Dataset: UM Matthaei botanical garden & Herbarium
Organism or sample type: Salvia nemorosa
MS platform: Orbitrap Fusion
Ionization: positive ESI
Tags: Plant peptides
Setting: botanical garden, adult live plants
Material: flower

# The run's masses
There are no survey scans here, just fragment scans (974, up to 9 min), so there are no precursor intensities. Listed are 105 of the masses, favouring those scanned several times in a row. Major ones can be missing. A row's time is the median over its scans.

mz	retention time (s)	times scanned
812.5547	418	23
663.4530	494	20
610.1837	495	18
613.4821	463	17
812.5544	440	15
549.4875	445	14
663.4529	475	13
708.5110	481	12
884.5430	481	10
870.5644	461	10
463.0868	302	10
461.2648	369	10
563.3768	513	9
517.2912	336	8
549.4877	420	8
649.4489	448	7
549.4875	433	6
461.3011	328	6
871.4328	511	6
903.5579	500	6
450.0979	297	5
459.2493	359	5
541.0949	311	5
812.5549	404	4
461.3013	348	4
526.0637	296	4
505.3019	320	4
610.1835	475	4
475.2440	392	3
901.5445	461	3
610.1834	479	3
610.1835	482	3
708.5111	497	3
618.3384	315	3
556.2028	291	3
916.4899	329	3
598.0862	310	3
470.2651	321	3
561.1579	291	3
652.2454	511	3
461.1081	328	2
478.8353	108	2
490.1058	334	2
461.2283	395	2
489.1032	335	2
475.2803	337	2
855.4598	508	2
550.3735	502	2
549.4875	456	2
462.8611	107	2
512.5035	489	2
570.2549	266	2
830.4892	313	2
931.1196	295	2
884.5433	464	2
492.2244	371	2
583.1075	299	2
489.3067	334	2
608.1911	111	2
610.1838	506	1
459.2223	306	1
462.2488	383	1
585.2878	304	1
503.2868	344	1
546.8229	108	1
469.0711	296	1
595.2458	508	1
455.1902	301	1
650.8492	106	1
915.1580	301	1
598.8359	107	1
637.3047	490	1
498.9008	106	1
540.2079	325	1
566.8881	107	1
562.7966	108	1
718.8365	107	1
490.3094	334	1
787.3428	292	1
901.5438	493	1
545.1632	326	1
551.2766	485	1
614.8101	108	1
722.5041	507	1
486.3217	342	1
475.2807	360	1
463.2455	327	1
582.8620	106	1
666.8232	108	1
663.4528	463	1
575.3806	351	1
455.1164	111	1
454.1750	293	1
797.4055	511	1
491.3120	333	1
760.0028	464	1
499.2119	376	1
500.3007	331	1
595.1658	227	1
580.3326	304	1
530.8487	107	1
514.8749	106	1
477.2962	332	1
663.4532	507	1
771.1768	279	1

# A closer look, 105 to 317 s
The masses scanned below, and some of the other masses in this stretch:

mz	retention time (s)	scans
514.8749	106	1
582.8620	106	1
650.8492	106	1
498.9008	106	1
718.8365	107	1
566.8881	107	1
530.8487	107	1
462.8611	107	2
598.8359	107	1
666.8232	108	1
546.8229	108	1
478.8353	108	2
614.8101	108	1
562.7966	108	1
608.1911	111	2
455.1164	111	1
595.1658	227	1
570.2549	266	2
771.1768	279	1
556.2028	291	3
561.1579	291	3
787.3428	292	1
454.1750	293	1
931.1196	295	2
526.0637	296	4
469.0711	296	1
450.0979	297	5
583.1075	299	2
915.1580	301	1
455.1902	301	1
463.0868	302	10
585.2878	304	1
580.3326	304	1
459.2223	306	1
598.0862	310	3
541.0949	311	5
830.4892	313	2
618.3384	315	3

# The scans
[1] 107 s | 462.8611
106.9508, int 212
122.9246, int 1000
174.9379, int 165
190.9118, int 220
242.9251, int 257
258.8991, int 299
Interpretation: Likely inorganic or metal-containing ion.

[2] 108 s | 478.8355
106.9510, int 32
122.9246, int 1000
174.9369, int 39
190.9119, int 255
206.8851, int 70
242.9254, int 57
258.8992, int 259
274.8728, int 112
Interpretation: Likely inorganic or metal-containing ion.

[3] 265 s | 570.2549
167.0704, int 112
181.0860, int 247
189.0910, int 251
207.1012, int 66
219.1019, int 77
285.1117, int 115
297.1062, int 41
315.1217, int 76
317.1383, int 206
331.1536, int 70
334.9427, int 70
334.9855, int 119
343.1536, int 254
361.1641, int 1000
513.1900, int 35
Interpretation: Tentatively COc1cc(C2Oc3c(OC)cc(CCCO)cc3C2COC2OC(CO)C(O)C(O)C2O)cc(OC)c1O or a related isomer (C27H36O12, [M+NH4]+). Likely class: 2-arylbenzofuran flavonoids.
Fragment ions: 167.0704 C9H11O3+; 181.0860 C10H13O3+; 189.0910 C12H13O2+; 207.1012 C12H15O3+; 219.1019 C13H15O3+; 285.1117 C17H17O4+; 315.1217 C18H19O5+; 317.1383 C18H21O5+; 331.1536 C19H23O5+; 343.1536 C20H23O5+; 361.1641 C20H25O6+

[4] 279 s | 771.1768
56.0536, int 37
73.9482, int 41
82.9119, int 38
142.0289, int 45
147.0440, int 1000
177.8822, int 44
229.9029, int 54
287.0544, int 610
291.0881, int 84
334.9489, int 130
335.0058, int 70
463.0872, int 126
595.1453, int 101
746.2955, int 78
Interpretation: Likely formula C36H34O19 ([M+H]+, ion C36H35O19+). Likely class: Flavonoids.
Candidates for C36H34O19 [M+H]+, with the chance of each: O=C(C=Cc1ccc(O)cc1)OCC1OC(Oc2c(-c3ccc(O)cc3)oc3cc(OC4OC(C(=O)O)C(O)C(O)C4O)cc(O)c3c2=O)C(O)C(O)C1O (in silico) 10%; none of these 90%
Fragment ions: 147.0440 C9H7O2+; 287.0544 C15H11O6+; 291.0881 C15H15O6+; 463.0872 C21H19O12+; 595.1453 C30H27O13+

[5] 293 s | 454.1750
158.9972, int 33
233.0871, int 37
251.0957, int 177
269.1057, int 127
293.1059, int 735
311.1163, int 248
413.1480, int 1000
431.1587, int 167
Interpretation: Precursor loses C8H13NO5 to 251.0957.

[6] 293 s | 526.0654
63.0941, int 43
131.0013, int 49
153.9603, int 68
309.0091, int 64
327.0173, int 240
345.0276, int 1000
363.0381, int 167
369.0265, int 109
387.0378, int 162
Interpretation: Formula candidates: C21H20NO13S+ 0.84. If C21H20NO13S+: fragment formulas: 387.0378 C15H15O10S+, 369.0265 C15H13O9S+, 363.0381 C13H15O10S+, 345.0276 C13H13O9S+, 327.0173 C13H11O8S+, 309.0091 C9H9O12+.

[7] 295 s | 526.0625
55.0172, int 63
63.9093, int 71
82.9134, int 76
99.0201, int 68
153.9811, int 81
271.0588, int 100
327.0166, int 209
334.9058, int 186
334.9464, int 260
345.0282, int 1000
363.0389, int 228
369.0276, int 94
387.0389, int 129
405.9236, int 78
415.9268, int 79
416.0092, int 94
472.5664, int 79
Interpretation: Formula candidates: C19H21NNaO13S+ 0.09. Low-mass fragments fit 55.0172 C3H3O+.

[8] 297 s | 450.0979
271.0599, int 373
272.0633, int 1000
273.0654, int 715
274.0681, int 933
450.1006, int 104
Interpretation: Formula candidates: C19H20N3O8S+ 0.22; C22H21NNaO6S+ 0.09.

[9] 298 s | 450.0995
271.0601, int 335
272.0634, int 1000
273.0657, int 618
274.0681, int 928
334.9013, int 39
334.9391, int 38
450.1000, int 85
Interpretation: Formula candidates: C16H24N3O8S2+ 0.12. Precursor loses C6H8O6 to 274.0681.

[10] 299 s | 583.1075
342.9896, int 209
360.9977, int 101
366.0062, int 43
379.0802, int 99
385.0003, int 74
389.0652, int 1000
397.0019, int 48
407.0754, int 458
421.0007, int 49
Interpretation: Formula candidates: C26H24NaO14+ 0.27. Precursor loses C6H8O6 to 407.0754.

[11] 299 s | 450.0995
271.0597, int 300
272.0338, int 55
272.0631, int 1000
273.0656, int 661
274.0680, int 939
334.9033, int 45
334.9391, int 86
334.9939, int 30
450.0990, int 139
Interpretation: Formula candidates: C16H24N3O8S2+ 0.23. Precursor loses C6H8O6 to 274.0680.

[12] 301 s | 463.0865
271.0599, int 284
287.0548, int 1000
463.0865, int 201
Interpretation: Ion formula C21H19O12+; adduct and structure open. Likely class: Flavonoids.
Fragment ions: 271.0599 C15H11O5+; 287.0548 C15H11O6+; 463.0865 C21H19O12+ precursor

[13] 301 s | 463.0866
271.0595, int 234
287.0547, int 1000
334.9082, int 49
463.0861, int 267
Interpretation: Ion formula C21H19O12+; adduct and structure open. Likely class: Flavonoids.
Candidates for C21H18O12 [M+H]+, with the chance of each: Scutellarein-7-glucuronide, O=C(O)C1OC(Oc2cc3oc(-c4ccc(O)cc4)cc(=O)c3c(O)c2O)C(O)C(O)C1O 16%; O=C(O)C1OC(Oc2c(-c3ccc(O)c(O)c3)oc3cccc(O)c3c2=O)C(O)C(O)C1O 4%; O=C(O)C1OC(Oc2cc(O)c3c(=O)cc(-c4cccc(O)c4O)oc3c2)C(O)C(O)C1O 3%; none of these 77%
Fragment ions: 271.0595 C15H11O5+; 287.0547 C15H11O6+; 463.0861 C21H19O12+ precursor

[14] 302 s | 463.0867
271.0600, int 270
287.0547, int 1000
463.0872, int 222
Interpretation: Ion formula C21H19O12+; adduct and structure open. Likely class: Flavonoids.
Fragment ions: 271.0600 C15H11O5+; 287.0547 C15H11O6+; 463.0872 C21H19O12+ precursor

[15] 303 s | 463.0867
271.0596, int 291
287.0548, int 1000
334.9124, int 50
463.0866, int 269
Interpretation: Ion formula C21H19O12+; adduct and structure open. Likely class: Flavonoids.
Candidates for C21H18O12 [M+H]+, with the chance of each: Scutellarein-7-glucuronide, O=C(O)C1OC(Oc2cc3oc(-c4ccc(O)cc4)cc(=O)c3c(O)c2O)C(O)C(O)C1O 16%; O=C(O)C1OC(Oc2cc(O)c3c(=O)cc(-c4cccc(O)c4O)oc3c2)C(O)C(O)C1O 5%; O=C(O)C1OC(Oc2c(-c3ccc(O)c(O)c3)oc3cccc(O)c3c2=O)C(O)C(O)C1O 4%; none of these 75%
Fragment ions: 271.0596 C15H11O5+; 287.0548 C15H11O6+; 463.0866 C21H19O12+ precursor

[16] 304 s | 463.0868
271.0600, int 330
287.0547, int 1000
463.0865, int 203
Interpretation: Ion formula C21H19O12+; adduct and structure open. Likely class: Flavonoids.
Candidates for C21H18O12 [M+H]+, with the chance of each: Scutellarein-7-glucuronide, O=C(O)C1OC(Oc2cc3oc(-c4ccc(O)cc4)cc(=O)c3c(O)c2O)C(O)C(O)C1O 16%; O=C(O)C1OC(Oc2cc(O)c3c(=O)cc(-c4cccc(O)c4O)oc3c2)C(O)C(O)C1O 5%; O=C(O)C1OC(Oc2c(-c3ccc(O)c(O)c3)oc3cccc(O)c3c2=O)C(O)C(O)C1O 4%; O=C(O)C1OC(OOc2cc3oc(-c4ccccc4)cc(=O)c3c(O)c2O)C(O)C(O)C1O 4%; O=C(O)C1OC(O)(Oc2cc3oc(-c4ccccc4)cc(=O)c3c(O)c2O)C(O)C(O)C1O 3%; none of these 68%
Fragment ions: 271.0600 C15H11O5+; 287.0547 C15H11O6+; 463.0865 C21H19O12+ precursor

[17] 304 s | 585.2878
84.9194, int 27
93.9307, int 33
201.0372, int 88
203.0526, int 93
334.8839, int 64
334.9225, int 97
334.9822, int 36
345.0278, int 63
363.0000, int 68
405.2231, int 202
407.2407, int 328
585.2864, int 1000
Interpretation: Likely formula C27H46O12 ([M+Na]+, ion C27H46NaO12+). Likely class: Prenol lipids.
Fragment ions: 201.0372 C6H10NaO6+; 203.0526 C6H12NaO6+; 405.2231 C21H34NaO6+; 407.2407 C21H36NaO6+; 585.2864 C27H46NaO12+ precursor

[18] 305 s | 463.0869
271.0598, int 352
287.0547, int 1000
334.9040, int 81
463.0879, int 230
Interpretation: Ion formula C21H19O12+; adduct and structure open. Likely class: Flavonoids.
Fragment ions: 271.0598 C15H11O5+; 287.0547 C15H11O6+; 463.0879 C21H19O12+ precursor

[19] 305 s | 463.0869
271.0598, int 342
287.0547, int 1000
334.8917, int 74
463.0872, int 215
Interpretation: Tentatively Scutellarein-7-glucuronide, O=C(O)C1OC(Oc2cc3oc(-c4ccc(O)cc4)cc(=O)c3c(O)c2O)C(O)C(O)C1O or a related isomer (C21H18O12, [M+H]+). Likely class: Flavonoids.
Fragment ions: 271.0598 C15H11O5+; 287.0547 C15H11O6+; 463.0872 C21H19O12+ precursor

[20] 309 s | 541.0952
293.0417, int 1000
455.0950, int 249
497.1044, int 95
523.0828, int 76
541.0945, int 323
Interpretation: Likely O=C(O)CC(=O)OCC1OC(Oc2cc(O)c3c(=O)cc(-c4ccc(O)cc4)oc3c2)C(O)C(O)C1O or a close isomer (C24H22O13, [M+Na]+).
Candidates for C24H22O13 [M+Na]+, with the chance of each: O=C(O)CC(=O)OCC1OC(Oc2cc(O)c3c(=O)cc(-c4ccc(O)cc4)oc3c2)C(O)C(O)C1O 16%; Malonylgenistin, O=C(O)CC(=O)OCC1OC(Oc2cc(O)c3c(=O)c(-c4ccc(O)cc4)coc3c2)C(O)C(O)C1O 6%; none of these 78%
Fragment ions: 293.0417 C15H10NaO5+; 455.0950 C21H20NaO10+ (loss of C3H2O3); 497.1044 C23H22NaO11+ (loss of CO2); 523.0828 C24H20NaO12+ (loss of H2O); 541.0945 C24H22NaO13+ precursor

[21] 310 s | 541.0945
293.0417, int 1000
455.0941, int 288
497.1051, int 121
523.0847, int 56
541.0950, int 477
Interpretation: Likely O=C(O)CC(=O)OCC1OC(Oc2cc(O)c3c(=O)cc(-c4ccc(O)cc4)oc3c2)C(O)C(O)C1O or a close isomer (C24H22O13, [M+Na]+).
Candidates for C24H22O13 [M+Na]+, with the chance of each: O=C(O)CC(=O)OCC1OC(Oc2cc(O)c3c(=O)cc(-c4ccc(O)cc4)oc3c2)C(O)C(O)C1O 16%; Malonylgenistin, O=C(O)CC(=O)OCC1OC(Oc2cc(O)c3c(=O)c(-c4ccc(O)cc4)coc3c2)C(O)C(O)C1O 6%; none of these 78%
Fragment ions: 293.0417 C15H10NaO5+; 455.0941 C21H20NaO10+ (loss of C3H2O3); 497.1051 C23H22NaO11+ (loss of CO2); 523.0847 C24H20NaO12+ (loss of H2O); 541.0950 C24H22NaO13+ precursor

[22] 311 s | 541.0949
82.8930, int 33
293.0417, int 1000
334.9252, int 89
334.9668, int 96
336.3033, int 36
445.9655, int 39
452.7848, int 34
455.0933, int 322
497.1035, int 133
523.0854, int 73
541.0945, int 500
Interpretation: Likely O=C(O)CC(=O)OCC1OC(Oc2cc(O)c3c(=O)cc(-c4ccc(O)cc4)oc3c2)C(O)C(O)C1O or a close isomer (C24H22O13, [M+Na]+).
Candidates for C24H22O13 [M+Na]+, with the chance of each: O=C(O)CC(=O)OCC1OC(Oc2cc(O)c3c(=O)cc(-c4ccc(O)cc4)oc3c2)C(O)C(O)C1O 16%; Malonylgenistin, O=C(O)CC(=O)OCC1OC(Oc2cc(O)c3c(=O)c(-c4ccc(O)cc4)coc3c2)C(O)C(O)C1O 6%; none of these 78%
Fragment ions: 293.0417 C15H10NaO5+; 455.0933 C21H20NaO10+ (loss of C3H2O3); 497.1035 C23H22NaO11+ (loss of CO2); 523.0854 C24H20NaO12+ (loss of H2O); 541.0945 C24H22NaO13+ precursor

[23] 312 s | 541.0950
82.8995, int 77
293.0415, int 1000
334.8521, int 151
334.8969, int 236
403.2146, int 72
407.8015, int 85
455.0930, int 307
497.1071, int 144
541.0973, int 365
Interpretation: Likely O=C(O)CC(=O)OCC1OC(Oc2cc(O)c3c(=O)cc(-c4ccc(O)cc4)oc3c2)C(O)C(O)C1O or a close isomer (C24H22O13, [M+Na]+).
Candidates for C24H22O13 [M+Na]+, with the chance of each: O=C(O)CC(=O)OCC1OC(Oc2cc(O)c3c(=O)cc(-c4ccc(O)cc4)oc3c2)C(O)C(O)C1O 16%; Malonylgenistin, O=C(O)CC(=O)OCC1OC(Oc2cc(O)c3c(=O)c(-c4ccc(O)cc4)coc3c2)C(O)C(O)C1O 6%; none of these 78%
Fragment ions: 293.0415 C15H10NaO5+; 455.0930 C21H20NaO10+ (loss of C3H2O3); 497.1071 C23H22NaO11+ (loss of CO2); 541.0973 C24H22NaO13+ precursor

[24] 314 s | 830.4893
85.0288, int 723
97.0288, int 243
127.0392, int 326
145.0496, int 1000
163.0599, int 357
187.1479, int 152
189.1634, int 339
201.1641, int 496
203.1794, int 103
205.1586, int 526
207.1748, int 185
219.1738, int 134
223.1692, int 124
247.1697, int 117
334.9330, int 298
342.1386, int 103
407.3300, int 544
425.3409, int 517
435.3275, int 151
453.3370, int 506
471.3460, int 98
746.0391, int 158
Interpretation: Tentatively CC1(C)CCC2(C(=O)OC3OC(CO)C(O)C(O)C3OC3OC(CO)C(O)C(O)C3O)CCC3(C)C(=CCC4C5(C)CC(O)C(O)C(C)(C)C5CCC43C)C2C1O or a related isomer (C42H68O15, [M+NH4]+). Likely class: Prenol lipids.
Candidates for C42H68O15 [M+NH4]+, with the chance of each: CC1(C)CCC2(C(=O)OC3OC(CO)C(O)C(O)C3OC3OC(CO)C(O)C(O)C3O)CCC3(C)C(=CCC4C5(C)CC(O)C(O)C(C)(C)C5CCC43C)C2C1O 33%; CC1(C)CCC2(C(=O)OC3OC(COC4OC(CO)C(O)C(O)C4O)C(O)C(O)C3O)CCC3(C)C(=CCC4C5(C)CC(O)C(O)C(C)(C)C5CCC43C)C2C1O 3%; none of these 64%
Fragment ions: 85.0288 C4H5O2+; 97.0288 C5H5O2+; 127.0392 C6H7O3+; 145.0496 C6H9O4+; 163.0599 C6H11O5+; 187.1479 C14H19+; 189.1634 C14H21+; 201.1641 C15H21+; 203.1794 C15H23+; 205.1586 C14H21O+; 207.1748 C14H23O+; 219.1738 C15H23O+; 223.1692 C14H23O2+; 247.1697 C16H23O2+; 342.1386 C12H24NO10+; 407.3300 C29H43O+; 425.3409 C29H45O2+; 435.3275 C30H43O2+; 453.3370 C30H45O3+; 471.3460 C30H47O4+

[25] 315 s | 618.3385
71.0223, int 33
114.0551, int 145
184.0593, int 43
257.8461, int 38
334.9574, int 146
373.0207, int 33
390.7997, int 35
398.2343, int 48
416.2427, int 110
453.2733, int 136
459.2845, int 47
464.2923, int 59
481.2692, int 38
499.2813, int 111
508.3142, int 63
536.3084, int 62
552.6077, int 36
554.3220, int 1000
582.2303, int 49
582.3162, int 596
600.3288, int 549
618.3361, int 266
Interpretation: Tentative composition C32H48N3O9+.
Fragment ions: 114.0551 C5H8NO2+; 398.2343 C24H32NO4+; 416.2427 C24H34NO5+; 453.2733 C27H37N2O4+; 459.2845 C26H39N2O5+; 464.2923 C28H38N3O3+; 499.2813 C28H39N2O6+; 554.3220 C31H44N3O6+ (loss of CH2O2 + H2O); 582.3162 C32H44N3O7+ (loss of 2 H2O); 600.3288 C32H46N3O8+ (loss of H2O); 618.3361 C32H48N3O9+ precursor

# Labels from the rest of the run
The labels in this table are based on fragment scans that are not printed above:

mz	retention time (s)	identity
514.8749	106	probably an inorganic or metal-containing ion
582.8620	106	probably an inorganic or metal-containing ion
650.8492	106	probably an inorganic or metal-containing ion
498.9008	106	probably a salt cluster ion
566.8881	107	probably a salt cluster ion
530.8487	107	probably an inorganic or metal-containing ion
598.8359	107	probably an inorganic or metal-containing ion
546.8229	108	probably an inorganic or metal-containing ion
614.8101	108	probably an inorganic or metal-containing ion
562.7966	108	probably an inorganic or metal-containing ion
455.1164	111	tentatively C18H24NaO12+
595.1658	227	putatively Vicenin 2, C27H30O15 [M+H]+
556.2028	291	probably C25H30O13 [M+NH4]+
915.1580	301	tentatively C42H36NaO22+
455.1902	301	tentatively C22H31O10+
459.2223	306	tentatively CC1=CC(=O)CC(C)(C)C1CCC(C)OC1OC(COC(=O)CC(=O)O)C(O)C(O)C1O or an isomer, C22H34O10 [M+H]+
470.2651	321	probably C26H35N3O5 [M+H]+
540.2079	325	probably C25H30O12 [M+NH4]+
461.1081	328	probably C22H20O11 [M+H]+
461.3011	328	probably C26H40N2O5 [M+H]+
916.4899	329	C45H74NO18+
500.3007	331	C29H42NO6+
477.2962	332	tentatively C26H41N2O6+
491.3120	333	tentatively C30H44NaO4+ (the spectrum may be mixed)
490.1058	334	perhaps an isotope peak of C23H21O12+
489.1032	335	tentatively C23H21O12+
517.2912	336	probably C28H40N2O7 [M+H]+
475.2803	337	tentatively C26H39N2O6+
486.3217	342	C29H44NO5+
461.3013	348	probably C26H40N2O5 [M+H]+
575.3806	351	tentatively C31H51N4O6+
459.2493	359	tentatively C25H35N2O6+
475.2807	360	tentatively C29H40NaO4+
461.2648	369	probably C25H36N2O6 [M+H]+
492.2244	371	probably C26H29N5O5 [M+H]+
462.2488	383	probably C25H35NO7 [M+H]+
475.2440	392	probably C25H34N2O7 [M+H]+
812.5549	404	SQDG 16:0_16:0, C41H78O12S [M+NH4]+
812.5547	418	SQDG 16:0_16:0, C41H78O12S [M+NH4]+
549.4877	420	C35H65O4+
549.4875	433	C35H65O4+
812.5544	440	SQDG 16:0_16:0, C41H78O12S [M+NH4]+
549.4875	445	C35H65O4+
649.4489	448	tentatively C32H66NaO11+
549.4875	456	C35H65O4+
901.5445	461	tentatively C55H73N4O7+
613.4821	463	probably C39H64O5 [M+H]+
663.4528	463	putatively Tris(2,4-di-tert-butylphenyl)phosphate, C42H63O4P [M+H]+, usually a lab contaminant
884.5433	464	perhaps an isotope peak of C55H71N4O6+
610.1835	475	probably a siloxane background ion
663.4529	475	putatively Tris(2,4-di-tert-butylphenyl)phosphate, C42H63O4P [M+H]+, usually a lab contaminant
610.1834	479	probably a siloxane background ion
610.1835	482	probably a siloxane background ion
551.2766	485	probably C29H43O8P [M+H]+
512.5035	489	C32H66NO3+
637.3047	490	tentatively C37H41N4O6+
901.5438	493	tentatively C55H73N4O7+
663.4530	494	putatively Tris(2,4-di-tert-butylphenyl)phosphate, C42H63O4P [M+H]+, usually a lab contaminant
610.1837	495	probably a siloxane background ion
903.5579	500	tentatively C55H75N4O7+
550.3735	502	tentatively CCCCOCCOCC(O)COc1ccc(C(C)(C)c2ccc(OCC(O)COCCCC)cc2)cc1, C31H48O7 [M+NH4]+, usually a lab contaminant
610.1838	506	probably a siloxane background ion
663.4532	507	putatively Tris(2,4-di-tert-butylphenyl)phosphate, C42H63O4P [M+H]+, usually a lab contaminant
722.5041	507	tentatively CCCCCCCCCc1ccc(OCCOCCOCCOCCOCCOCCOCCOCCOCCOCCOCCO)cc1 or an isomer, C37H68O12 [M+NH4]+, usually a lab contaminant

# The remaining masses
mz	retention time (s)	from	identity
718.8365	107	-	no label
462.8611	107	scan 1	probably an inorganic or metal-containing ion
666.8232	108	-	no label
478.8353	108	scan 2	probably an inorganic or metal-containing ion
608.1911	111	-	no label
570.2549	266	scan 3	tentatively COc1cc(C2Oc3c(OC)cc(CCCO)cc3C2COC2OC(CO)C(O)C(O)C2O)cc(OC)c1O or an isomer, C27H36O12 [M+NH4]+
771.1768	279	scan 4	probably C36H34O19 [M+H]+
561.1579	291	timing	probably [M+Na]+ of the molecule that gives 556.2028 (C25H30O13)
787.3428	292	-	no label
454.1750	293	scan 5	no label
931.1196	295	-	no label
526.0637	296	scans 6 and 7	no label
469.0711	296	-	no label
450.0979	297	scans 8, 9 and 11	no label
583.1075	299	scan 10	no label
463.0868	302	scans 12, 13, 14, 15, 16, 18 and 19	tentatively Scutellarein-7-glucuronide or an isomer, C21H18O12 [M+H]+
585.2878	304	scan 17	probably C27H46O12 [M+Na]+
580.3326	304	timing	probably [M+NH4]+ of the molecule that gives 585.2878 (C27H46O12)
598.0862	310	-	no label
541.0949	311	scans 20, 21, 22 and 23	likely O=C(O)CC(=O)OCC1OC(Oc2cc(O)c3c(=O)cc(-c4ccc(O)cc4)oc3c2)C(O)C(O)C1O or an isomer, C24H22O13 [M+Na]+
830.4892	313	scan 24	tentatively CC1(C)CCC2(C(=O)OC3OC(CO)C(O)C(O)C3OC3OC(CO)C(O)C(O)C3O)CCC3(C)C(=CCC4C5(C)CC(O)C(O)C(C)(C)C5CCC43C)C2C1O or an isomer, C42H68O15 [M+NH4]+
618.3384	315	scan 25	tentatively C32H48N3O9+
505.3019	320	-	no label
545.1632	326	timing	probably [M+Na]+ of the molecule that gives 540.2079 (C25H30O12)
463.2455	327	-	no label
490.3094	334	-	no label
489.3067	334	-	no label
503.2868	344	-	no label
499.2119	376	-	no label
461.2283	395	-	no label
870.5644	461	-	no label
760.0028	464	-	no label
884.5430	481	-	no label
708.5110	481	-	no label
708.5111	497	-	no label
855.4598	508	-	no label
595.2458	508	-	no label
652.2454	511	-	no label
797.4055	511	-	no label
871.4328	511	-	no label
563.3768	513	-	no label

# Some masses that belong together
- At 291 s, 2 masses probably come from one molecule, C25H30O13: 556.2028 [M+NH4]+ and 561.1579 [M+Na]+.
- At 304 s, 2 masses probably come from one molecule, C27H46O12: 585.2878 [M+Na]+ and 580.3326 [M+NH4]+.
- At 325 s, 2 masses probably come from one molecule, C25H30O12: 540.2079 [M+NH4]+ and 545.1632 [M+Na]+.